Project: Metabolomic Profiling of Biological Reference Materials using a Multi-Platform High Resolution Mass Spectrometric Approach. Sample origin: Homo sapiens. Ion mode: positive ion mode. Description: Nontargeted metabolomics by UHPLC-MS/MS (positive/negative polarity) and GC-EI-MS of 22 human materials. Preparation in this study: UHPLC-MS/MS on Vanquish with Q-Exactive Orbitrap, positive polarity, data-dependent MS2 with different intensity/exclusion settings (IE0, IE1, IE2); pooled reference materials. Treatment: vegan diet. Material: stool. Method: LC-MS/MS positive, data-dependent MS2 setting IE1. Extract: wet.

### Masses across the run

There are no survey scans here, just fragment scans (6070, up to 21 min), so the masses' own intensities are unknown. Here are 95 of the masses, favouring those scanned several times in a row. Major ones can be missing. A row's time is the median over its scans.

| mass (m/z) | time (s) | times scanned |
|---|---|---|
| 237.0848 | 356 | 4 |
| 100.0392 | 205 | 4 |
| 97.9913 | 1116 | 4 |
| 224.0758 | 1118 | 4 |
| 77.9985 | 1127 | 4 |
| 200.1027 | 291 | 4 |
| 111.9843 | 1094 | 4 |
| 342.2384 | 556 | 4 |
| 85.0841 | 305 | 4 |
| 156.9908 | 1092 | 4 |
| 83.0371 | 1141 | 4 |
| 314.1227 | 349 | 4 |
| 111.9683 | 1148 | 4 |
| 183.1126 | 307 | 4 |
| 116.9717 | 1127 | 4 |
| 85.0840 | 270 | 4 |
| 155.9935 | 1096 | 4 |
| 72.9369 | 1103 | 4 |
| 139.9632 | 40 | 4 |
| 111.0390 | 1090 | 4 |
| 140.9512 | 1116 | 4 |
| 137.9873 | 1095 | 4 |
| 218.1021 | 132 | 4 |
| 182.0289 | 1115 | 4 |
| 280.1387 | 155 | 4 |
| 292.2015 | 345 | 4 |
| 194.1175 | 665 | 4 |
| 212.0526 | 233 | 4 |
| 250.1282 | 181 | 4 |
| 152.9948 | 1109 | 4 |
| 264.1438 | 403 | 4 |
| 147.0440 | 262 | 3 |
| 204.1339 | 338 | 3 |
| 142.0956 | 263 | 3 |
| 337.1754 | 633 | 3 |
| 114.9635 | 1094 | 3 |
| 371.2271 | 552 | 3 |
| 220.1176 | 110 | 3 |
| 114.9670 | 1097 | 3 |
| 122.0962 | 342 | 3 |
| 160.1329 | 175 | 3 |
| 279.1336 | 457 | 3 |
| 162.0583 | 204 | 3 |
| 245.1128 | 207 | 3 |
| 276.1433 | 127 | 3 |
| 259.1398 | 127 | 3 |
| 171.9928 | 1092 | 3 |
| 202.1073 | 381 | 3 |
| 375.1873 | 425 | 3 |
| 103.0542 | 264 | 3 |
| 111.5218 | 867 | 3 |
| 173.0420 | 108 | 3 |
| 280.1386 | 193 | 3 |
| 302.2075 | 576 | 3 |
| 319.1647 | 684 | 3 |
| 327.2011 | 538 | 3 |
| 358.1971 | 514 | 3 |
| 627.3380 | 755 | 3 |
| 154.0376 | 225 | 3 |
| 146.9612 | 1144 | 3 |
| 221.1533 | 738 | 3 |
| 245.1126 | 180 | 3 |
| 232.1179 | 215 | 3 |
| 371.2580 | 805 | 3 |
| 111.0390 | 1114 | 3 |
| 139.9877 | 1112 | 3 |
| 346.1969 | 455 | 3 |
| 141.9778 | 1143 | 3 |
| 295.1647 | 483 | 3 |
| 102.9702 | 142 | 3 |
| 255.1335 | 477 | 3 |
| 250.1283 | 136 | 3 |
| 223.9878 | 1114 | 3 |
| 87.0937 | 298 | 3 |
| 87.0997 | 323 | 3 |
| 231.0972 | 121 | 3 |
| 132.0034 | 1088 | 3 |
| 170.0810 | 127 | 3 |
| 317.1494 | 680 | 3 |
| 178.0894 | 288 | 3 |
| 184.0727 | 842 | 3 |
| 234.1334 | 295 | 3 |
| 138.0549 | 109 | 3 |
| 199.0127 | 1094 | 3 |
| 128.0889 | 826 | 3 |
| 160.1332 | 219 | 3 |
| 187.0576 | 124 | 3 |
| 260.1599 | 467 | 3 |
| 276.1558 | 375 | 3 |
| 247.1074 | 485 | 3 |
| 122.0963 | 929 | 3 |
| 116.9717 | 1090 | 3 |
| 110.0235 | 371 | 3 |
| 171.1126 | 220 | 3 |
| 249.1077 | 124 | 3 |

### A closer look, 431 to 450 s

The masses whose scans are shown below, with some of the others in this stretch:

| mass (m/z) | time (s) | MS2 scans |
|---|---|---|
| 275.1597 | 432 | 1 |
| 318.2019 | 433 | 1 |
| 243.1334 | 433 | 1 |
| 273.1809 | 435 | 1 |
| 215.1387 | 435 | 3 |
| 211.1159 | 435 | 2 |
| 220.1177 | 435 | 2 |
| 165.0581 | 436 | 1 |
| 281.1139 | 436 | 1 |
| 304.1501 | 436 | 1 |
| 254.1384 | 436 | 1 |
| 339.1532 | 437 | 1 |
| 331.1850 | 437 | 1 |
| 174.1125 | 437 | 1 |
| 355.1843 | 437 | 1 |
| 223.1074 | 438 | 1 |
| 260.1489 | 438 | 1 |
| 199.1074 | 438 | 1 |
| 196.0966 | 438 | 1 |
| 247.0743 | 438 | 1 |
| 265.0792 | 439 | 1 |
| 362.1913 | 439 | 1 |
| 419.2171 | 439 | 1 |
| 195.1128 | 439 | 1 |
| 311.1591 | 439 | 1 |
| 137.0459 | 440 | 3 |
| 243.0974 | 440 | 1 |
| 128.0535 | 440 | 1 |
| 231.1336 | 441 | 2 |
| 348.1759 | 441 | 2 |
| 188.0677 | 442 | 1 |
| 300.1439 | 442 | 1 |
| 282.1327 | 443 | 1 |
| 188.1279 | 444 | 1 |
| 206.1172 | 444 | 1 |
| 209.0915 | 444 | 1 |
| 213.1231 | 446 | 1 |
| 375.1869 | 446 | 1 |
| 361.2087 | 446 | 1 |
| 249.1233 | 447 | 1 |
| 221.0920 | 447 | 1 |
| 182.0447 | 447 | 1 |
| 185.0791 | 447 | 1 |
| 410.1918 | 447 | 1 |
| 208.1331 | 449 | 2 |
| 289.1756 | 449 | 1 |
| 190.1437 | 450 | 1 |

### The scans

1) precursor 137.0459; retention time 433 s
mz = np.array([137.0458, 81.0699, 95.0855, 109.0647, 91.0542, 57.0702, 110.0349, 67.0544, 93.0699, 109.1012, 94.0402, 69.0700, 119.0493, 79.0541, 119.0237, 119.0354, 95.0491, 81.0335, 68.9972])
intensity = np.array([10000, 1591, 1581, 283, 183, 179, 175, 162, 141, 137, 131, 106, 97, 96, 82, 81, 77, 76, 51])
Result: C5H5N4O+; most likely C5H4N4O as [M+H]+. No structure assigned.

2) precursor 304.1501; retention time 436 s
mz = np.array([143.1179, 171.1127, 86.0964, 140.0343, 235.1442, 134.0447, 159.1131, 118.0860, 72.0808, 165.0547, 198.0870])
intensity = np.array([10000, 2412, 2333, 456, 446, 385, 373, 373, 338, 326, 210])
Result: C12H22N3O6+; most likely C12H21N3O6 as [M+H]+. No structure assigned. (p = 0.94).
Ranked candidates for C12H21N3O6 [M+H]+:
Gly-Ile-Asp, CCC(C)C(NC(=O)CN)C(=O)NC(CC(=O)O)C(=O)O, p=0.25
Gly-Leu-Asp, CC(C)CC(NC(=O)CN)C(=O)NC(CC(=O)O)C(=O)O, p=0.08
none of these, p=0.67
Annotated peaks:
86.0964 C5H12N+
140.0343 C6H6NO3+
143.1179 C7H15N2O+
171.1127 C8H15N2O2+

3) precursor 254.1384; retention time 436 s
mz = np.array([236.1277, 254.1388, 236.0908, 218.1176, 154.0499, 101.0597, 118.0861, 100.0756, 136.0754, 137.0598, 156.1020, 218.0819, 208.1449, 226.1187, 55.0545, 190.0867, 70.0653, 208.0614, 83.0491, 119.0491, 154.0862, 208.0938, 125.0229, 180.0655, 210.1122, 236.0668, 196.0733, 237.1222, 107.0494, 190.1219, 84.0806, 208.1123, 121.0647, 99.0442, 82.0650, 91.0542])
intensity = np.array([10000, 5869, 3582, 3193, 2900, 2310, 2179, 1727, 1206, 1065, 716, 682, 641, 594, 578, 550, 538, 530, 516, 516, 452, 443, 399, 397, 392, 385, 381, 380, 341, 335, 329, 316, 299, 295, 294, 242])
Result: C13H20NO4+; most likely C13H19NO4 as [M+H]+. No structure assigned. (p = 0.93).
Annotated peaks:
55.0545 C4H7+
70.0653 C4H8N+
83.0491 C5H7O+
100.0756 C5H10NO+
101.0597 C5H9O2+
118.0861 C5H12NO2+
119.0491 C8H7O+
136.0754 C8H10NO+
137.0598 C8H9O2+
154.0499 C7H8NO3+
154.0862 C8H12NO2+
156.1020 C8H14NO2+ (loss of C5H6O2)
190.0867 C11H12NO2+
218.1176 C13H16NO2+ (loss of 2 H2O)
236.1277 C13H18NO3+ (loss of H2O)
254.1388 C13H20NO4+ precursor

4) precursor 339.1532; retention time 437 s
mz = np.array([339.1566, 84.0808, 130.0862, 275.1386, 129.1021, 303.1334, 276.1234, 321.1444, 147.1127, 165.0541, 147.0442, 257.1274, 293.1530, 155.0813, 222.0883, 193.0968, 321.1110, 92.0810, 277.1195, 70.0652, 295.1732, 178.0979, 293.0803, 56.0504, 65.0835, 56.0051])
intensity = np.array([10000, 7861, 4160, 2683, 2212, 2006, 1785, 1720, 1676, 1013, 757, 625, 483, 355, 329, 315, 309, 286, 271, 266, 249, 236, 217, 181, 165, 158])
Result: Ion formula probably C16H23N2O6+. (p = 0.51).
Annotated peaks:
84.0808 C5H10N+
129.1021 C6H13N2O+
130.0862 C6H12NO2+
147.0442 C9H7O2+
147.1127 C6H15N2O2+
155.0813 C7H11N2O2+
165.0541 C9H9O3+
193.0968 C10H13N2O2+
257.1274 C15H17N2O2+
275.1386 C15H19N2O3+ (loss of CH2O2 + H2O)
276.1234 C15H18NO4+ (loss of CH5NO2)
303.1334 C16H19N2O4+ (loss of 2 H2O)
321.1444 C16H21N2O5+ (loss of H2O)
339.1566 C16H23N2O6+ precursor

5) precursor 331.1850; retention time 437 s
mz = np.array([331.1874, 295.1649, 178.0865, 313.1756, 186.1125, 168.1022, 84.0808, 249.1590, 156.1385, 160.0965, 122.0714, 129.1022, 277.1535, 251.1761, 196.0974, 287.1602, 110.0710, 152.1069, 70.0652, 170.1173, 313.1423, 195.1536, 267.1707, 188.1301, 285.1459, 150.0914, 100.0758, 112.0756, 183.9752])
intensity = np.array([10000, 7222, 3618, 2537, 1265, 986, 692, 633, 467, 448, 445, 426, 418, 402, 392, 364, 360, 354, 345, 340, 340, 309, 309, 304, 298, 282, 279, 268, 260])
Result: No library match. Candidate ion formulas, none certain: C15H27N2O6+, score 0.59. The first would be C15H26N2O6 as [M+H]+. Assuming C15H27N2O6+: assigned ions: 313.1756 C15H25N2O5+, 295.1649 C15H23N2O4+, 287.1602 C13H23N2O5+, 277.1535 C15H21N2O3+, 267.1707 C14H23N2O3+, 251.1761 C14H23N2O2+, 249.1590 C14H21N2O2+, 196.0974 C10H14NO3+, 186.1125 C9H16NO3+, 178.0865 C10H12NO2+, 170.1173 C9H16NO2+, 168.1022 C9H14NO2+, 160.0965 C7H14NO3+, 156.1385 C9H18NO+, 152.1069 C9H14NO+, 129.1022 C6H13N2O+, 84.0808 C5H10N+, 70.0652 C4H8N+. Precursor loses H2O to 313.1756, 2 H2O to 295.1649.

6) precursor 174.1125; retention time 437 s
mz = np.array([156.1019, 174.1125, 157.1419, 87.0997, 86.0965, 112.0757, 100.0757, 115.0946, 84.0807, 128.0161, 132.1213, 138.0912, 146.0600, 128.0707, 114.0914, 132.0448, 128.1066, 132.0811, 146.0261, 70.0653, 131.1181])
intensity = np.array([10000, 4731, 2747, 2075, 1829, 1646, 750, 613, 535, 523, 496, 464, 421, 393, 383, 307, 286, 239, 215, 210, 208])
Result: C8H16NO3+; most likely C8H15NO3 as [M+H]+. No structure assigned. (p = 0.91).
Annotated peaks:
84.0807 C5H10N+ (loss of C3H6O3)
86.0965 C5H12N+ (loss of C3H4O3)
100.0757 C5H10NO+ (loss of C3H6O2)
112.0757 C6H10NO+ (loss of C2H6O2)
138.0912 C8H12NO+ (loss of 2 H2O)
156.1019 C8H14NO2+ (loss of H2O)
174.1125 C8H16NO3+ precursor

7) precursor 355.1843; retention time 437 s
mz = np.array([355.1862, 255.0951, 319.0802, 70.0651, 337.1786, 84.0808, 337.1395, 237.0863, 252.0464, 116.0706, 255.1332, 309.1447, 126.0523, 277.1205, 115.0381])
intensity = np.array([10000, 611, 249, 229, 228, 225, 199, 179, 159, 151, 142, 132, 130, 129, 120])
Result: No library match. Formula: undetermined. Fragments with one fitting formula: 116.0706 C5H10NO2+, 84.0808 C5H10N+, 70.0651 C4H8N+. Commonly read as 84.0808 (lysine or pipecolate immonium), 70.0651 (proline immonium), though other structures fit.

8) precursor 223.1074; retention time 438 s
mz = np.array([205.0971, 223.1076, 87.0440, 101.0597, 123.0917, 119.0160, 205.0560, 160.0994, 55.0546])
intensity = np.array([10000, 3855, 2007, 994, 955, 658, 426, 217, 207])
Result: Composition C11H15N2O3+; not identified further. (p = 0.99).
Annotated peaks:
87.0440 C4H7O2+
101.0597 C5H9O2+
123.0917 C7H11N2+
205.0971 C11H13N2O2+ (loss of H2O)
223.1076 C11H15N2O3+ precursor

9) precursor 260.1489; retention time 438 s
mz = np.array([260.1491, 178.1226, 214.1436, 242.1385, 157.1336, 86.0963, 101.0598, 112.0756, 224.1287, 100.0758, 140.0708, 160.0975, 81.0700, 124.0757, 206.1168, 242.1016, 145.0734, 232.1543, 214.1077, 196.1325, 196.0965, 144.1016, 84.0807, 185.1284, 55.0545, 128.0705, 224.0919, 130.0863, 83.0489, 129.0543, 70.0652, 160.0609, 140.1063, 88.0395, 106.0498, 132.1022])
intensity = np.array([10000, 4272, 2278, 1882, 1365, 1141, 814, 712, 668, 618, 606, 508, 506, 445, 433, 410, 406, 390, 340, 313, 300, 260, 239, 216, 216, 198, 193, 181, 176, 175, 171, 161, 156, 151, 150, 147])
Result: C12H22NO5+; most likely C12H21NO5 as [M+H]+. No structure assigned. (p = 0.94).
Annotated peaks:
55.0545 C4H7+
70.0652 C4H8N+
81.0700 C6H9+
83.0489 C5H7O+
84.0807 C5H10N+
86.0963 C5H12N+
100.0758 C5H10NO+
101.0598 C5H9O2+
112.0756 C6H10NO+
124.0757 C7H10NO+
128.0705 C6H10NO2+
129.0543 C6H9O3+
130.0863 C6H12NO2+
140.0708 C7H10NO2+
144.1016 C7H14NO2+
160.0975 C7H14NO3+
178.1226 C11H16NO+
196.0965 C10H14NO3+
196.1325 C11H18NO2+ (loss of CH2O2 + H2O)
206.1168 C12H16NO2+ (loss of 3 H2O)
214.1077 C10H16NO4+ (loss of C2H6O)
214.1436 C11H20NO3+ (loss of CH2O2)
224.1287 C12H18NO3+ (loss of 2 H2O)
232.1543 C11H22NO4+ (loss of CO)
242.1385 C12H20NO4+ (loss of H2O)
260.1491 C12H22NO5+ precursor

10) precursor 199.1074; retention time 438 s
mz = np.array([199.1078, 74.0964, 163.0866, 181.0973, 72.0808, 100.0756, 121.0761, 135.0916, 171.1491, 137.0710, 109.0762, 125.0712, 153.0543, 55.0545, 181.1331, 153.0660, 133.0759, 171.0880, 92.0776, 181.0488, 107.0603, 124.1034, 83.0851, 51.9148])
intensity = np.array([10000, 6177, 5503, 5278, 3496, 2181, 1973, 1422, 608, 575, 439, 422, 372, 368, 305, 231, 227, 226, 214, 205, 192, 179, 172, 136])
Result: [M+H]+ of C9H14N2O3; best candidate, uncertain: 2-Methyl-3-(2',3',4'-trihydroxybutyl)pyrazine, Cc1nccnc1CC(O)C(O)CO. (p = 0.54).
Ranked candidates for C9H14N2O3 [M+H]+:
2-Methyl-3-(2',3',4'-trihydroxybutyl)pyrazine, Cc1nccnc1CC(O)C(O)CO, p=0.54
4-(6-methylpyrazin-2-yl)butane-1,2,3-triol, Cc1cncc(CC(O)C(O)CO)n1, p=0.09
none of these, p=0.37
Annotated peaks:
55.0545 C4H7+
72.0808 C4H10N+
74.0964 C4H12N+
100.0756 C5H10NO+ (loss of C4H5NO2)
109.0762 C6H9N2+ (loss of C3H6O3)
121.0761 C7H9N2+ (loss of C2H6O3)
125.0712 C6H9N2O+ (loss of C3H6O2)
135.0916 C8H11N2+ (loss of CH2O2 + H2O)
137.0710 C7H9N2O+ (loss of C2H6O2)
153.0543 C8H9O3+ (loss of CH6N2)
163.0866 C9H11N2O+ (loss of 2 H2O)
181.0973 C9H13N2O2+ (loss of H2O)
199.1078 C9H15N2O3+ precursor

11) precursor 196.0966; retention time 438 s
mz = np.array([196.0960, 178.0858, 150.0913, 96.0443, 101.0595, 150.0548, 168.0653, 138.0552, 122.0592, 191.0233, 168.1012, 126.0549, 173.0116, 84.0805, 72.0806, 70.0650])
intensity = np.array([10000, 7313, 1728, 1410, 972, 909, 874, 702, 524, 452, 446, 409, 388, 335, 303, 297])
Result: Composition C10H14NO3+; not identified further. (p = 0.99).
Annotated peaks:
70.0650 C4H8N+
72.0806 C4H10N+
84.0805 C5H10N+
96.0443 C5H6NO+
101.0595 C5H9O2+ (loss of C5H5NO)
122.0592 C7H8NO+ (loss of C3H6O2)
126.0549 C6H8NO2+ (loss of C4H6O)
138.0552 C7H8NO2+ (loss of C3H6O)
150.0548 C8H8NO2+ (loss of C2H6O)
150.0913 C9H12NO+ (loss of CH2O2)
168.0653 C8H10NO3+ (loss of C2H4)
168.1012 C9H14NO2+ (loss of CO)
178.0858 C10H12NO2+ (loss of H2O)
196.0960 C10H14NO3+ precursor

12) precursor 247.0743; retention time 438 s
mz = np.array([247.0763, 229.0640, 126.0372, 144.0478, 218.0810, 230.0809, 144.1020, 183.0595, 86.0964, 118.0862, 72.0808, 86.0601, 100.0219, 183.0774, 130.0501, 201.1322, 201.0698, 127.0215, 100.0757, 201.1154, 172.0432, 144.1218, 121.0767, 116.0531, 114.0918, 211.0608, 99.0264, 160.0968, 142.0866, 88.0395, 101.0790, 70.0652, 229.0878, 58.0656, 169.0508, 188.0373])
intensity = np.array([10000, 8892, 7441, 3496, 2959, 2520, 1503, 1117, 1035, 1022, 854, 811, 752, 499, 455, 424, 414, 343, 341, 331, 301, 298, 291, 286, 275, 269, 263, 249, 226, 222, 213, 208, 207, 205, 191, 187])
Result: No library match. Candidate ion formulas, none certain: C9H15N2O4S+, score 0.83. The first would be C9H14N2O4S as [M+H]+. Assuming C9H15N2O4S+: fragment formulas: 229.0640 C9H13N2O3S+, 201.0698 C8H13N2O2S+, 183.0595 C8H11N2OS+, 144.1020 C7H14NO2+, 144.0478 C6H10NOS+, 130.0501 C5H8NO3+, 126.0372 C6H8NS+, 118.0862 C5H12NO2+, 100.0219 C4H6NS+, 86.0964 C5H12N+, 86.0601 C4H8NO+, 72.0808 C4H10N+. Precursor loses H2O to 229.0640, CH2O2 + H2O to 183.0595.

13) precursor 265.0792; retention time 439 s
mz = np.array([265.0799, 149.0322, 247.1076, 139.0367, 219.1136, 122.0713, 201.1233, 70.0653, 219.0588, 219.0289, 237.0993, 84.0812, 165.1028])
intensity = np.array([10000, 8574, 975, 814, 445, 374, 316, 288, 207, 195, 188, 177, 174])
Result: Likely Thymidine, Cc1cn(C2CC(O)C(CO)O2)c(=O)[nH]c1=O (C10H14N2O5, [M+Na]+). (p = 0.74). Likely class: Pyrimidine nucleosides.
Ranked candidates for C10H14N2O5 [M+Na]+:
Thymidine, Cc1cn(C2CC(O)C(CO)O2)c(=O)[nH]c1=O, p=0.74
none of these, p=0.26
Annotated peaks:
139.0367 C5H8NaO3+
149.0322 C5H6N2NaO2+
265.0799 C10H14N2NaO5+ precursor

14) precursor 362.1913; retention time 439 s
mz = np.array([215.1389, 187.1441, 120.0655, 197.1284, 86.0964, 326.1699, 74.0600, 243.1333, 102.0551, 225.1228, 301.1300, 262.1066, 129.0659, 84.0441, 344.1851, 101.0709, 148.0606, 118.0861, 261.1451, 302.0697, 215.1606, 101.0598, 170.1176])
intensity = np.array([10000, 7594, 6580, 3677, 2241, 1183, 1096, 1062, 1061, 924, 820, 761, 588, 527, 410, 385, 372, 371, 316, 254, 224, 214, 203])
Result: C15H28N3O7+; most likely C15H27N3O7 as [M+H]+. No structure assigned. (p = 0.93). Likely class: Polypeptides.
Ranked candidates for C15H27N3O7 [M+H]+:
Leu-Thr-Glu, CC(C)CC(N)C(=O)NC(C(=O)NC(CCC(=O)O)C(=O)O)C(C)O, p=0.12
Ile-Thr-Glu, CCC(C)C(N)C(=O)NC(C(=O)NC(CCC(=O)O)C(=O)O)C(C)O, p=0.09
none of these, p=0.79
Annotated peaks:
74.0600 C3H8NO+
84.0441 C4H6NO+
86.0964 C5H12N+
102.0551 C4H8NO2+
120.0655 C4H10NO3+
129.0659 C5H9N2O2+
187.1441 C9H19N2O2+
197.1284 C10H17N2O2+
215.1389 C10H19N2O3+
225.1228 C11H17N2O3+
243.1333 C11H19N2O4+
262.1066 C14H16NO4+
326.1699 C15H24N3O5+ (loss of 2 H2O)

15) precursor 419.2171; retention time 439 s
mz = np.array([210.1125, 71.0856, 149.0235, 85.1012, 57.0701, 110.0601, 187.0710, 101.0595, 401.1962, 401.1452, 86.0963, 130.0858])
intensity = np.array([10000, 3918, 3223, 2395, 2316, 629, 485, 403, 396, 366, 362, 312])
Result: Ion formula probably C22H31N2O6+. (p = 0.58).
Annotated peaks:
57.0701 C4H9+
71.0856 C5H11+
85.1012 C6H13+
101.0595 C5H9O2+
110.0601 C6H8NO+
149.0235 C8H5O3+
187.0710 C7H11N2O4+
210.1125 C11H16NO3+

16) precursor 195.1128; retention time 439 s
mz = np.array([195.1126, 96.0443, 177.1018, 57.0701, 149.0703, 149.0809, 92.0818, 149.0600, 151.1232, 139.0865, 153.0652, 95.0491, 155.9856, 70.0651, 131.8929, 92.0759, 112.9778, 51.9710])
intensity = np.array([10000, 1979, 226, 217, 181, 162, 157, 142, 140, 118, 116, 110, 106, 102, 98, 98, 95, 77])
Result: C10H15N2O2+; most likely C10H14N2O2 as [M+H]+. No structure assigned. (p = 0.71).
Annotated peaks:
57.0701 C4H9+
70.0651 C4H8N+
95.0491 C6H7O+
96.0443 C5H6NO+ (loss of C5H9NO)
139.0865 C7H11N2O+ (loss of C3H4O)
149.0600 C9H9O2+ (loss of CH6N2)
149.0703 C8H9N2O+ (loss of C2H6O)
151.1232 C9H15N2+ (loss of CO2)
153.0652 C7H9N2O2+ (loss of C3H6)
177.1018 C10H13N2O+ (loss of H2O)
195.1126 C10H15N2O2+ precursor

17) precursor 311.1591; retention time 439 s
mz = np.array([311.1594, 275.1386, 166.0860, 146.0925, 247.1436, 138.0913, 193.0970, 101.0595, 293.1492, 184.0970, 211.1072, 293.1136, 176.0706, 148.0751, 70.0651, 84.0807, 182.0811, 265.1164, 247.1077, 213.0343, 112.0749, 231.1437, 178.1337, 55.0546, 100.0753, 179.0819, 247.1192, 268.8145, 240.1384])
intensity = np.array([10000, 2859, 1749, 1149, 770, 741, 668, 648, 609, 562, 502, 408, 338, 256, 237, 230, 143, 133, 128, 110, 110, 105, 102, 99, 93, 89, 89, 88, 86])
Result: Ion formula probably C15H23N2O5+. (p = 0.60).
Annotated peaks:
70.0651 C4H8N+
84.0807 C5H10N+
101.0595 C5H9O2+
138.0913 C8H12NO+
148.0751 C9H10NO+
166.0860 C9H12NO2+
176.0706 C10H10NO2+
182.0811 C9H12NO3+
184.0970 C9H14NO3+
193.0970 C10H13N2O2+
211.1072 C10H15N2O3+
247.1077 C13H15N2O3+
247.1436 C14H19N2O2+ (loss of CH2O2 + H2O)
275.1386 C15H19N2O3+ (loss of 2 H2O)
293.1492 C15H21N2O4+ (loss of H2O)
311.1594 C15H23N2O5+ precursor

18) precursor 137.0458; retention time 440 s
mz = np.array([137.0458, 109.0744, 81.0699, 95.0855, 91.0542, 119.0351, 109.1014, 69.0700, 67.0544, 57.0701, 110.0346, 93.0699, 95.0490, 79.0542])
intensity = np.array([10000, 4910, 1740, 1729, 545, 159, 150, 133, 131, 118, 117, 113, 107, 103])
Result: Composition C5H5N4O+; not identified further. This scan alone may not settle the call.

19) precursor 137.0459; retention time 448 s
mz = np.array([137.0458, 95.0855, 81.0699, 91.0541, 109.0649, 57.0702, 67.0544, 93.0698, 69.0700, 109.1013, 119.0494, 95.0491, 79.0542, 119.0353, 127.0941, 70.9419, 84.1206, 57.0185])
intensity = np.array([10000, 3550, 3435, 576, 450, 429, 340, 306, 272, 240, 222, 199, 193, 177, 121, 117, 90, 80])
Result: C5H5N4O+; most likely C5H4N4O as [M+H]+. No structure assigned.

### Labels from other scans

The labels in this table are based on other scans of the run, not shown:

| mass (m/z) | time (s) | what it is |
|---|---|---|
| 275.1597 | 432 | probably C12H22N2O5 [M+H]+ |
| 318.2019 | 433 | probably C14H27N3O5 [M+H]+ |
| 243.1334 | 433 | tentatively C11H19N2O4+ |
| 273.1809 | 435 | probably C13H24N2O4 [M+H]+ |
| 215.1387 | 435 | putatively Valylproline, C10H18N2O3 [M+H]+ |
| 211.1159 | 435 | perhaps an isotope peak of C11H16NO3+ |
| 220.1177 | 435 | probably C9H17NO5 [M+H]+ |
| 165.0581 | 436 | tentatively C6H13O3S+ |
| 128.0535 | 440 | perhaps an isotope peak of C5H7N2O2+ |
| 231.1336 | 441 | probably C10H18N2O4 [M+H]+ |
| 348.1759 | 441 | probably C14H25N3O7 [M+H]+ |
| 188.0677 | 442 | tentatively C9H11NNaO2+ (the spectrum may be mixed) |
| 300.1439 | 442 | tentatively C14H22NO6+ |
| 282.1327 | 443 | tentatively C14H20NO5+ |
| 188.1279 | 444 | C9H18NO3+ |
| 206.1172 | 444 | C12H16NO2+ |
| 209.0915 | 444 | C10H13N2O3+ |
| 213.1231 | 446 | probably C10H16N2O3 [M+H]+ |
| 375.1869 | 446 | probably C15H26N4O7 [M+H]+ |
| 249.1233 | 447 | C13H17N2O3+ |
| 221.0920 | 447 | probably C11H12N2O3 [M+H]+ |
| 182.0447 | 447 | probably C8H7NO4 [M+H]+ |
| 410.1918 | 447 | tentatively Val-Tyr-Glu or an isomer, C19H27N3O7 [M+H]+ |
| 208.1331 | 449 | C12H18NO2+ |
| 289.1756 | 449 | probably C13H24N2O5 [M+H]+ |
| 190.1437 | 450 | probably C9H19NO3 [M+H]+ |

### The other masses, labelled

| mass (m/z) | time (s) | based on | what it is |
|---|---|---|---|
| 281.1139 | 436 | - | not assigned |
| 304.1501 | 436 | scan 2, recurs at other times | probably C12H21N3O6 [M+H]+ (perhaps background, or a peak's tail) |
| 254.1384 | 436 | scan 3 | probably C13H19NO4 [M+H]+ |
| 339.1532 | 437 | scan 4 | tentatively C16H23N2O6+ |
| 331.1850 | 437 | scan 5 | not assigned |
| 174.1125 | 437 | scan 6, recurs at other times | probably C8H15NO3 [M+H]+ (perhaps background, or a peak's tail) |
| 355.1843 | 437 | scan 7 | not assigned |
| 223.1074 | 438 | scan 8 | C11H15N2O3+ |
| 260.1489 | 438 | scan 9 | probably C12H21NO5 [M+H]+ |
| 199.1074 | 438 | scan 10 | tentatively 2-Methyl-3-(2',3',4'-trihydroxybutyl)pyrazine, C9H14N2O3 [M+H]+ |
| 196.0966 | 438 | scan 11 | C10H14NO3+ |
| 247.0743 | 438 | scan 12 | not assigned |
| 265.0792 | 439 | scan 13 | likely Thymidine, C10H14N2O5 [M+Na]+ |
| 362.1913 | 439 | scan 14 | probably C15H27N3O7 [M+H]+ |
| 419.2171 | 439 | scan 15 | tentatively C22H31N2O6+ |
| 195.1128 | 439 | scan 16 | probably C10H14N2O2 [M+H]+ |
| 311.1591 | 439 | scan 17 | tentatively C15H23N2O5+ |
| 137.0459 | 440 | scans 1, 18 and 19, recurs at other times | probably C5H4N4O [M+H]+ (perhaps background, or a peak's tail) |
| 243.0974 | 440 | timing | probably [M+H]+ of the molecule that gives 265.0792 (likely Thymidine) |
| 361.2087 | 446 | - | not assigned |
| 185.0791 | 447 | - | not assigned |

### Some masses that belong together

- At 439 s, 2 masses probably come from one molecule, likely Thymidine (C10H14N2O5): 265.0792 [M+Na]+ and 243.0974 [M+H]+.